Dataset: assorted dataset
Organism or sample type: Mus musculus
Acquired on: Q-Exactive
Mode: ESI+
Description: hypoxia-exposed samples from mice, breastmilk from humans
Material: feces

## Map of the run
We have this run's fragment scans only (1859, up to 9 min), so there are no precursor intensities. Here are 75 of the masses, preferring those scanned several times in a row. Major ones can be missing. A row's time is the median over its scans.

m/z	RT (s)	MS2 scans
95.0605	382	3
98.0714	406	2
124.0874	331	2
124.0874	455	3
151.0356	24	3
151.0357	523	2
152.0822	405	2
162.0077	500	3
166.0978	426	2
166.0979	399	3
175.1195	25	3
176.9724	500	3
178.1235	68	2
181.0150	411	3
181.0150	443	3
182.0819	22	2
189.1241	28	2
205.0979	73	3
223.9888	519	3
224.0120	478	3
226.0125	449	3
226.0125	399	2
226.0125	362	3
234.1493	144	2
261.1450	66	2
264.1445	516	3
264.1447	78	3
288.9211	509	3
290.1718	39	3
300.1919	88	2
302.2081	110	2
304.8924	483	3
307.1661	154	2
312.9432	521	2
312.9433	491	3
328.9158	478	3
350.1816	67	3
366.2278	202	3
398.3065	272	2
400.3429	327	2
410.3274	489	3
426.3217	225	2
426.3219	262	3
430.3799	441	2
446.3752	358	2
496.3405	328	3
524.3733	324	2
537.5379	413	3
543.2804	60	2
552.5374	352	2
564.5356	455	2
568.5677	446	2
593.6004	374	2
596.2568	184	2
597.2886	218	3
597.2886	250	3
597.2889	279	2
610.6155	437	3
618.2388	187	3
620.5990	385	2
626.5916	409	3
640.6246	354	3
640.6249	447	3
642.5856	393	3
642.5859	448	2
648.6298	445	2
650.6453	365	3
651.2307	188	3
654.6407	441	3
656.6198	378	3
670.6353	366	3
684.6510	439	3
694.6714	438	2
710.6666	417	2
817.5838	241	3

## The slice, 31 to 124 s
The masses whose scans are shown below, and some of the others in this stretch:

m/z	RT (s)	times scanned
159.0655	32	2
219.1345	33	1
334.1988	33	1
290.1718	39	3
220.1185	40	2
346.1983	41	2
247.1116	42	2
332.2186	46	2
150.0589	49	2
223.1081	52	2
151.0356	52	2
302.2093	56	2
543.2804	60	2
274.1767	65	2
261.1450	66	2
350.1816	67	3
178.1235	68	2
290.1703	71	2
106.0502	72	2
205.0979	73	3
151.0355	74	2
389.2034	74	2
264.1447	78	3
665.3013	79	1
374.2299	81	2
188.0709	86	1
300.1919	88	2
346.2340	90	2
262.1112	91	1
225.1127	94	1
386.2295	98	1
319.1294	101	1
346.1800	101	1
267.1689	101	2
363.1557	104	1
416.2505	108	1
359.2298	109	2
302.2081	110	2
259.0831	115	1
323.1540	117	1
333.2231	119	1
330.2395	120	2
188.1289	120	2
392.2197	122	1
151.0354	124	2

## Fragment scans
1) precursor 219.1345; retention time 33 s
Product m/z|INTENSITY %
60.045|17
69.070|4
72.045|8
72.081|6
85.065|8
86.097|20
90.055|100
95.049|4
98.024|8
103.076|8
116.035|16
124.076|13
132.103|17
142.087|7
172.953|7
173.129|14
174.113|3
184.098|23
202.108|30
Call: Ion C9H19N2O4+, likely [M+H]+ of C9H18N2O4; structure open. Confidence 0.96.
Candidates for C9H18N2O4 [M+H]+, with the chance of each:
- Pantothenamide, CC(C)(CO)C(O)C(=O)NCCC(N)=O 0.47
- CC(C)(CN)C(O)C(=O)NCCC(=O)O 0.04
- something else 0.49
Peak assignments:
- m/z 202.108 C9H16NO4+
- m/z 184.098 C9H14NO3+
- m/z 173.129 C8H17N2O2+
- m/z 142.087 C7H12NO2+
- m/z 132.103 C6H14NO2+
- m/z 124.076 C7H10NO+
- m/z 116.035 C4H6NO3+
- m/z 103.076 C5H11O2+
- m/z 98.024 C4H4NO2+
- m/z 90.055 C3H8NO2+
- m/z 86.097 C5H12N+
- m/z 85.065 C5H9O+
- m/z 72.081 C4H10N+
- m/z 72.045 C3H6NO+
- m/z 60.045 C2H6NO+

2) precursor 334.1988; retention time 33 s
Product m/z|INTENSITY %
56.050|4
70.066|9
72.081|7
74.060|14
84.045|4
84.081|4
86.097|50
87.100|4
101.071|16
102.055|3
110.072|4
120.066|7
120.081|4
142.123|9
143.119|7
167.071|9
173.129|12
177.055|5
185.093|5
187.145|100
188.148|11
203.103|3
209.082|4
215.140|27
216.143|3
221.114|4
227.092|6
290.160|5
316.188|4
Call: Ion C14H28N3O6+, likely [M+H]+ of C14H27N3O6; structure open. Confidence 0.96.
Candidates for C14H27N3O6 [M+H]+, with the chance of each:
- Thr-Leu-Thr, CC(C)CC(NC(=O)C(N)C(C)O)C(=O)NC(C(=O)O)C(C)O 0.19
- Thr-Ile-Thr, CCC(C)C(NC(=O)C(N)C(C)O)C(=O)NC(C(=O)O)C(C)O 0.11
- something else 0.70
Peak assignments:
- m/z 290.160 C13H24NO6+
- m/z 227.092 C11H15O5+
- m/z 221.114 C8H17N2O5+
- m/z 215.140 C10H19N2O3+
- m/z 209.082 C11H13O4+
- m/z 187.145 C9H19N2O2+
- m/z 185.093 C8H13N2O3+
- m/z 177.055 C10H9O3+
- m/z 173.129 C8H17N2O2+
- m/z 167.071 C9H11O3+
- m/z 143.119 C7H15N2O+
- m/z 142.123 C8H16NO+
- m/z 120.066 C4H10NO3+
- m/z 101.071 C4H9N2O+
- m/z 86.097 C5H12N+
- m/z 84.045 C4H6NO+
- m/z 74.060 C3H8NO+
- m/z 72.081 C4H10N+
- m/z 70.066 C4H8N+

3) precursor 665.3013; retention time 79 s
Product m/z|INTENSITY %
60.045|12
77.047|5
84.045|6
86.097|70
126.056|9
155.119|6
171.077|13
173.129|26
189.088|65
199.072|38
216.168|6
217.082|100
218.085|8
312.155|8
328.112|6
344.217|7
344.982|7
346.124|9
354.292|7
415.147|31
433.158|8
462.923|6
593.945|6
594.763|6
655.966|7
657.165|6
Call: Ion C26H45N6O14+, likely [M+H]+ of C26H44N6O14; structure open. Confidence 0.90.
Peak assignments:
- m/z 354.292 C23H36N3+
- m/z 344.982 C5H5N4O14+
- m/z 217.082 C8H13N2O5+
- m/z 189.088 C7H13N2O4+
- m/z 173.129 C8H17N2O2+
- m/z 171.077 C7H11N2O3+
- m/z 155.119 C8H15N2O+
- m/z 126.056 C6H8NO2+
- m/z 86.097 C5H12N+
- m/z 84.045 C4H6NO+
- m/z 60.045 C2H6NO+

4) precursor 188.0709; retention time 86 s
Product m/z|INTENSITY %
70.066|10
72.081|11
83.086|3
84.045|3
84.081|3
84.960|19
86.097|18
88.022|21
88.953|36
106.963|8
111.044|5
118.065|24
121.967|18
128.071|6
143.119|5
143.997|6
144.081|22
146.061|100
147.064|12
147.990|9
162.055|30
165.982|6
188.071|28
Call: Tentative composition C11H10NO2+. Confidence 0.71.
Peak assignments:
- m/z 188.071 precursor
- m/z 162.055 C9H8NO2+
- m/z 146.061 C9H8NO+
- m/z 144.081 C10H10N+
- m/z 118.065 C8H8N+
- m/z 111.044 C6H7O2+

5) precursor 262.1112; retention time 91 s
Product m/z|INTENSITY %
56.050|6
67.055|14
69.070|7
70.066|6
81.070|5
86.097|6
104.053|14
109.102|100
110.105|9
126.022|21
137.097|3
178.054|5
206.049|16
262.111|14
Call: Ion C11H20NO4S+, likely [M+H]+ of C11H19NO4S; structure open. Confidence 0.70.
Peak assignments:
- m/z 262.111 precursor
- m/z 206.049 C7H12NO4S+
- m/z 178.054 C6H12NO3S+
- m/z 126.022 C2H8NO3S+
- m/z 109.102 C8H13+
- m/z 104.053 C4H10NS+
- m/z 86.097 C5H12N+
- m/z 81.070 C6H9+
- m/z 70.066 C4H8N+
- m/z 69.070 C5H9+
- m/z 67.055 C5H7+
- m/z 56.050 C3H6N+

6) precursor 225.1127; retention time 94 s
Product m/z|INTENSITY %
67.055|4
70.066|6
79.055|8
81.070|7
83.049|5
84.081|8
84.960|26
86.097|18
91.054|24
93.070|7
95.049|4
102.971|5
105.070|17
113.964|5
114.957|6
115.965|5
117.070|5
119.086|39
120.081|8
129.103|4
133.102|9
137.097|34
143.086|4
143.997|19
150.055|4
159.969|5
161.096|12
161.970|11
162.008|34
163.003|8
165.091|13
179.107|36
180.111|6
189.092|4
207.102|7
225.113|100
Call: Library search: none. Formula: undetermined. Mass differences fit CH2O2 to 179.107, C2H4O2 to 165.091, CH2O2 + H2O to 161.096, C6H10O4 to 79.055. Low-mass fragments fit 137.097 C9H13O+, 133.102 C10H13+, 129.103 C6H13N2O+, 120.081 C8H10N+, 119.086 C9H11+, 117.070 C9H9+, 105.070 C8H9+, 95.049 C6H7O+, 93.070 C7H9+, 91.054 C7H7+, 86.097 C5H12N+, 84.081 C5H10N+, 83.049 C5H7O+, 81.070 C6H9+, 79.055 C6H7+, 70.066 C4H8N+, 67.055 C5H7+. Often a marker: 120.081 (phenylalanine immonium), 91.054 (benzyl or tropylium), 86.097 (leucine or isoleucine immonium); isomers are possible.

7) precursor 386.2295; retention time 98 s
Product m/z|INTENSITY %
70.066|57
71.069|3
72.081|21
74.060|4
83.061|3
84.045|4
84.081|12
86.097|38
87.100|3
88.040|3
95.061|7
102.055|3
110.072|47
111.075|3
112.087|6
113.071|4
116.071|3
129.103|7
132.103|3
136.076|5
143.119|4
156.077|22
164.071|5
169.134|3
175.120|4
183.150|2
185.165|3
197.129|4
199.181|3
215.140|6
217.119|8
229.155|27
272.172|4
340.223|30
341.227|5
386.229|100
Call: Tentative composition C18H32N3O6+. Confidence 0.74.
Peak assignments:
- m/z 386.229 precursor
- m/z 340.223 C17H30N3O4+
- m/z 229.155 C11H21N2O3+
- m/z 217.119 C9H17N2O4+
- m/z 215.140 C10H19N2O3+
- m/z 199.181 C11H23N2O+
- m/z 197.129 C10H17N2O2+
- m/z 185.165 C10H21N2O+
- m/z 169.134 C9H17N2O+
- m/z 164.071 C9H10NO2+
- m/z 156.077 C6H10N3O2+
- m/z 143.119 C7H15N2O+
- m/z 136.076 C8H10NO+
- m/z 132.103 C6H14NO2+
- m/z 129.103 C6H13N2O+
- m/z 116.071 C5H10NO2+
- m/z 113.071 C5H9N2O+
- m/z 112.087 C5H10N3+
- m/z 110.072 C5H8N3+
- m/z 102.055 C4H8NO2+
- m/z 95.061 C5H7N2+
- m/z 88.040 C3H6NO2+
- m/z 86.097 C5H12N+
- m/z 84.081 C5H10N+
- m/z 84.045 C4H6NO+
- m/z 83.061 C4H7N2+
- m/z 74.060 C3H8NO+
- m/z 72.081 C4H10N+
- m/z 70.066 C4H8N+

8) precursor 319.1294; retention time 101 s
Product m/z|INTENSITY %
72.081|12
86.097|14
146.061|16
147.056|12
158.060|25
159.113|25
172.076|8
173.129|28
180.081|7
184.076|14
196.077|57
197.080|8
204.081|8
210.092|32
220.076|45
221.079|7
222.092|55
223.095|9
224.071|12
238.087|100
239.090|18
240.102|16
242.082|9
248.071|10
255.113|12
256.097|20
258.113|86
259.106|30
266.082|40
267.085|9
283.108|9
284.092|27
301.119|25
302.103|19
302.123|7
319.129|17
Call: Composition C16H19N2O5+; not identified further. Confidence 0.98.
Peak assignments:
- m/z 319.129 precursor
- m/z 302.103 C16H16NO5+
- m/z 301.119 C16H17N2O4+
- m/z 284.092 C16H14NO4+
- m/z 283.108 C16H15N2O3+
- m/z 266.082 C16H12NO3+
- m/z 258.113 C15H16NO3+
- m/z 256.097 C15H14NO3+
- m/z 255.113 C15H15N2O2+
- m/z 248.071 C16H10NO2+
- m/z 242.082 C14H12NO3+
- m/z 240.102 C15H14NO2+
- m/z 238.087 C15H12NO2+
- m/z 224.071 C14H10NO2+
- m/z 222.092 C15H12NO+
- m/z 220.076 C15H10NO+
- m/z 210.092 C14H12NO+
- m/z 204.081 C15H10N+
- m/z 196.077 C13H10NO+
- m/z 184.076 C12H10NO+
- m/z 180.081 C13H10N+
- m/z 172.076 C11H10NO+
- m/z 158.060 C10H8NO+
- m/z 147.056 C8H7N2O+
- m/z 146.061 C9H8NO+
- m/z 86.097 C5H12N+
- m/z 72.081 C4H10N+

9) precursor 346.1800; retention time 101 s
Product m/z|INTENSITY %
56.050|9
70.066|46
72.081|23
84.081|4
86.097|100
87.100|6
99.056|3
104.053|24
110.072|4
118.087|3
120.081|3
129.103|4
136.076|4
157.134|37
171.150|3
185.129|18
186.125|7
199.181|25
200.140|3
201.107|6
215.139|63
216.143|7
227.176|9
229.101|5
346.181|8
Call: Ion C15H28N3O4S+, likely [M+H]+ of C15H27N3O4S; structure open. Confidence 0.98.
Candidates for C15H27N3O4S [M+H]+, with the chance of each:
- Met-Pro-Val, CSCCC(N)C(=O)N1CCCC1C(=O)NC(C(=O)O)C(C)C 0.32
- something else 0.68
Peak assignments:
- m/z 346.181 precursor
- m/z 229.101 C10H17N2O2S+
- m/z 227.176 C12H23N2O2+
- m/z 215.139 C10H19N2O3+
- m/z 201.107 C9H17N2OS+
- m/z 199.181 C11H23N2O+
- m/z 186.125 C8H16N3O2+
- m/z 185.129 C9H17N2O2+
- m/z 157.134 C8H17N2O+
- m/z 136.076 C8H10NO+
- m/z 104.053 C4H10NS+
- m/z 86.097 C5H12N+
- m/z 72.081 C4H10N+
- m/z 70.066 C4H8N+
- m/z 56.050 C3H6N+

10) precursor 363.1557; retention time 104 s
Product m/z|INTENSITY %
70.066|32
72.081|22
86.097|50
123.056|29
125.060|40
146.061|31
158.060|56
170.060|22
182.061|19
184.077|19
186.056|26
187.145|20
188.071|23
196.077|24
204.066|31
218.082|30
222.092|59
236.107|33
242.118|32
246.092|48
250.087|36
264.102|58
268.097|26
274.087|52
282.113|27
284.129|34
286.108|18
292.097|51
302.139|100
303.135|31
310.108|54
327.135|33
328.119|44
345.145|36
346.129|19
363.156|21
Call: Ion C18H23N2O6+, likely [M+H]+ of C18H22N2O6; structure open. Confidence 0.85.
Peak assignments:
- m/z 363.156 precursor
- m/z 346.129 C18H20NO6+
- m/z 345.145 C18H21N2O5+
- m/z 328.119 C18H18NO5+
- m/z 327.135 C18H19N2O4+
- m/z 310.108 C18H16NO4+
- m/z 303.135 C16H19N2O4+
- m/z 302.139 C17H20NO4+
- m/z 292.097 C18H14NO3+
- m/z 286.108 C16H16NO4+
- m/z 284.129 C17H18NO3+
- m/z 282.113 C17H16NO3+
- m/z 274.087 C18H12NO2+
- m/z 268.097 C16H14NO3+
- m/z 264.102 C17H14NO2+
- m/z 250.087 C16H12NO2+
- m/z 246.092 C17H12NO+
- m/z 242.118 C15H16NO2+
- m/z 236.107 C16H14NO+
- m/z 222.092 C15H12NO+
- m/z 218.082 C12H12NO3+
- m/z 204.066 C11H10NO3+
- m/z 196.077 C13H10NO+
- m/z 188.071 C11H10NO2+
- m/z 186.056 C11H8NO2+
- m/z 184.077 C12H10NO+
- m/z 182.061 C12H8NO+
- m/z 170.060 C11H8NO+
- m/z 158.060 C10H8NO+
- m/z 146.061 C9H8NO+
- m/z 125.060 C7H9O2+
- m/z 123.056 C6H7N2O+
- m/z 86.097 C5H12N+
- m/z 72.081 C4H10N+
- m/z 70.066 C4H8N+

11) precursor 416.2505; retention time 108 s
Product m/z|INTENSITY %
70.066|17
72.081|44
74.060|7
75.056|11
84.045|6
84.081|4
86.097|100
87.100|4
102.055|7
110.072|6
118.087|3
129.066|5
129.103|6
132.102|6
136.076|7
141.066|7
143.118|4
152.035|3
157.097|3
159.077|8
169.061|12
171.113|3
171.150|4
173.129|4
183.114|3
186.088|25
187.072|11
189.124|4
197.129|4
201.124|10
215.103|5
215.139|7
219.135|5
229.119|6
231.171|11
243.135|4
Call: Ion C18H34N5O6+, likely [M+H]+ of C18H33N5O6; structure open. Confidence 0.96.
Peak assignments:
- m/z 243.135 C11H19N2O4+
- m/z 231.171 C11H23N2O3+
- m/z 229.119 C10H17N2O4+
- m/z 219.135 C9H19N2O4+
- m/z 215.139 C10H19N2O3+
- m/z 215.103 C9H15N2O4+
- m/z 201.124 C9H17N2O3+
- m/z 187.072 C7H11N2O4+
- m/z 186.088 C7H12N3O3+
- m/z 173.129 C8H17N2O2+
- m/z 169.061 C7H9N2O3+
- m/z 159.077 C6H11N2O3+
- m/z 143.118 C7H15N2O+
- m/z 141.066 C6H9N2O2+
- m/z 136.076 C8H10NO+
- m/z 132.102 C6H14NO2+
- m/z 129.103 C6H13N2O+
- m/z 129.066 C5H9N2O2+
- m/z 110.072 C5H8N3+
- m/z 102.055 C4H8NO2+
- m/z 86.097 C5H12N+
- m/z 84.081 C5H10N+
- m/z 84.045 C4H6NO+
- m/z 75.056 C2H7N2O+
- m/z 74.060 C3H8NO+
- m/z 72.081 C4H10N+
- m/z 70.066 C4H8N+

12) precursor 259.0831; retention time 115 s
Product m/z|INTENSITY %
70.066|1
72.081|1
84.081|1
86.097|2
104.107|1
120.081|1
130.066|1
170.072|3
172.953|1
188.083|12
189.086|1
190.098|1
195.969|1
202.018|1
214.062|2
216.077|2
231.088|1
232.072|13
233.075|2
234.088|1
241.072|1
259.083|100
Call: Ion C12H11N4O3+, likely [M+H]+ of C12H10N4O3; structure open. Confidence 0.85.
Candidates for C12H10N4O3 [M+H]+, with the chance of each:
- 11-hydroxylumichrome, Cc1cc2nc3[nH]c(=O)[nH]c(=O)c3nc2cc1CO 0.17
- 8-methoxy-7-methyl-1H-benzo[g]pteridine-2,4-dione, COc1cc2nc3[nH]c(=O)[nH]c(=O)c3nc2cc1C 0.04
- 8-(hydroxymethyl)-7-methyl-1H-benzo[g]pteridine-2,4-dione, Cc1cc2nc3c(=O)[nH]c(=O)nc-3[nH]c2cc1CO (in silico) 0.03
- something else 0.76
Peak assignments:
- m/z 259.083 precursor
- m/z 241.072 C12H9N4O2+
- m/z 232.072 C11H10N3O3+
- m/z 231.088 C11H11N4O2+
- m/z 216.077 C11H10N3O2+
- m/z 214.062 C11H8N3O2+
- m/z 188.083 C10H10N3O+
- m/z 170.072 C10H8N3+
- m/z 130.066 C9H8N+

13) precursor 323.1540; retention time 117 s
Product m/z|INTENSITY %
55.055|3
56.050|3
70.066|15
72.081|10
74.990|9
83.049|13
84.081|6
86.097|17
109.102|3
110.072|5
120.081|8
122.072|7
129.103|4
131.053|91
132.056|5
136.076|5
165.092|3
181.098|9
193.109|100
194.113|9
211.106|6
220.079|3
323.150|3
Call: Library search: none. Candidate ion formulas, none certain: C15H23N4O2S+, score 0.38. Low-mass fragments fit 122.072 C6H8N3+, 120.081 C8H10N+, 86.097 C5H12N+, 84.081 C5H10N+, 83.049 C5H7O+, 72.081 C4H10N+, 70.066 C4H8N+. Often a marker: 86.097 (leucine or isoleucine immonium); isomers are possible.

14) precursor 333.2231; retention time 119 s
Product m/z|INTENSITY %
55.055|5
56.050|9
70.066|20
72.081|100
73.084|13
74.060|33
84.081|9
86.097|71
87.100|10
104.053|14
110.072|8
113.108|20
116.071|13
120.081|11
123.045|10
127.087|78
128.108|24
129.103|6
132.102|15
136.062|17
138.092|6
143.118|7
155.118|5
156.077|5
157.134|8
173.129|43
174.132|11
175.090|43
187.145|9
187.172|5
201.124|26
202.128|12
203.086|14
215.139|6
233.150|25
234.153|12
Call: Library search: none. Formula: undetermined. Low-mass fragments fit 173.129 C8H17N2O2+, 155.118 C8H15N2O+, 143.118 C7H15N2O+, 132.102 C6H14NO2+, 129.103 C6H13N2O+, 128.108 C7H14NO+, 127.087 C6H11N2O+, 123.045 C7H7O2+, 120.081 C8H10N+, 116.071 C5H10NO2+, 113.108 C6H13N2+, 110.072 C5H8N3+, 86.097 C5H12N+, 84.081 C5H10N+, 74.060 C3H8NO+, 72.081 C4H10N+, 70.066 C4H8N+, 56.050 C3H6N+. Often a marker: 86.097 (leucine or isoleucine immonium), 70.066 (proline immonium); isomers are possible.

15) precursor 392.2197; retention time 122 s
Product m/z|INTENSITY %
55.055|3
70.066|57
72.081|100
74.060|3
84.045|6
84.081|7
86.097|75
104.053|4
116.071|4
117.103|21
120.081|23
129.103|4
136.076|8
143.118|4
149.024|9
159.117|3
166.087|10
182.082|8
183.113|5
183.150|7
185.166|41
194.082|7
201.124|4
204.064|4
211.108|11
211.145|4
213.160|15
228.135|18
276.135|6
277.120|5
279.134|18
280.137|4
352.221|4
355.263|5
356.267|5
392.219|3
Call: Ion C20H30N3O5+, likely [M+H]+ of C20H29N3O5; structure open. Confidence 0.92.
Candidates for C20H29N3O5 [M+H]+, with the chance of each:
- Leu-Pro-Tyr, CC(C)CC(N)C(=O)N1CCCC1C(=O)NC(Cc1ccc(O)cc1)C(=O)O 0.06
- Ile-Pro-Tyr, CCC(C)C(N)C(=O)N1CCCC1C(=O)NC(Cc1ccc(O)cc1)C(=O)O 0.03
- Leu-Tyr-Pro, CC(C)CC(N)C(=O)NC(Cc1ccc(O)cc1)C(=O)N1CCCC1C(=O)O 0.03
- something else 0.88
Peak assignments:
- m/z 392.219 precursor
- m/z 279.134 C14H19N2O4+
- m/z 277.120 C14H17N2O4+
- m/z 276.135 C14H18N3O3+
- m/z 228.135 C10H18N3O3+
- m/z 213.160 C11H21N2O2+
- m/z 211.145 C11H19N2O2+
- m/z 211.108 C10H15N2O3+
- m/z 201.124 C9H17N2O3+
- m/z 194.082 C10H12NO3+
- m/z 185.166 C10H21N2O+
- m/z 183.150 C10H19N2O+
- m/z 183.113 C9H15N2O2+
- m/z 182.082 C9H12NO3+
- m/z 166.087 C9H12NO2+
- m/z 149.024 C8H5O3+
- m/z 136.076 C8H10NO+
- m/z 129.103 C6H13N2O+
- m/z 120.081 C8H10N+
- m/z 117.103 C5H13N2O+
- m/z 86.097 C5H12N+
- m/z 84.081 C5H10N+
- m/z 84.045 C4H6NO+
- m/z 72.081 C4H10N+
- m/z 70.066 C4H8N+

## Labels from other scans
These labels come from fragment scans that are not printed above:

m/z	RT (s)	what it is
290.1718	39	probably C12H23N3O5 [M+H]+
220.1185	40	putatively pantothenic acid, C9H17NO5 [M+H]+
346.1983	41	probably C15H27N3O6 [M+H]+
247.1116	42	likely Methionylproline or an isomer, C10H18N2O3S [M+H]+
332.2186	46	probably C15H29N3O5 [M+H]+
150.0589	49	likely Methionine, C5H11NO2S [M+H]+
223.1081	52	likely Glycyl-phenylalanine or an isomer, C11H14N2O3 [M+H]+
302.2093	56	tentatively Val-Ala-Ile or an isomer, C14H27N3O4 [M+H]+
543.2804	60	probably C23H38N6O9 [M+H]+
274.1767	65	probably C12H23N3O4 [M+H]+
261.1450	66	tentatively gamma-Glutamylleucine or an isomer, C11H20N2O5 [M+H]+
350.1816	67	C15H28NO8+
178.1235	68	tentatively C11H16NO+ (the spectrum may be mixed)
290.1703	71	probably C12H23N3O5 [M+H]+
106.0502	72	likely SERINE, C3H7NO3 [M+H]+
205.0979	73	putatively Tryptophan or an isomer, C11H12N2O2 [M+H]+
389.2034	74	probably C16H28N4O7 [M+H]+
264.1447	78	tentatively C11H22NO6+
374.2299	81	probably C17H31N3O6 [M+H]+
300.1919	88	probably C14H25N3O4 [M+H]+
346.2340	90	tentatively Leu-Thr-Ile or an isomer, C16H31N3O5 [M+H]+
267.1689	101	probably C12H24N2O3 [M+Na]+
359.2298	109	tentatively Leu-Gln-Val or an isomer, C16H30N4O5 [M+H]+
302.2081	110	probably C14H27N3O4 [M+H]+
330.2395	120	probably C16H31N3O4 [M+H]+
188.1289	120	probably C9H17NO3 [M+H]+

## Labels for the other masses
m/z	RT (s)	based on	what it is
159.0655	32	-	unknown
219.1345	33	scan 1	probably C9H18N2O4 [M+H]+
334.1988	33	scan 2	probably C14H27N3O6 [M+H]+
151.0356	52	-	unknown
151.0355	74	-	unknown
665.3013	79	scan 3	probably C26H44N6O14 [M+H]+
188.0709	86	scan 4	tentatively C11H10NO2+
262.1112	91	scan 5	probably C11H19NO4S [M+H]+
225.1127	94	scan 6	unknown
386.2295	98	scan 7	tentatively C18H32N3O6+
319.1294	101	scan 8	C16H19N2O5+
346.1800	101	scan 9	probably C15H27N3O4S [M+H]+
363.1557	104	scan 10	probably C18H22N2O6 [M+H]+
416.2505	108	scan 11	probably C18H33N5O6 [M+H]+
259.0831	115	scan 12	probably C12H10N4O3 [M+H]+
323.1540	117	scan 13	unknown
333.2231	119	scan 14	unknown
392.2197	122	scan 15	probably C20H29N3O5 [M+H]+
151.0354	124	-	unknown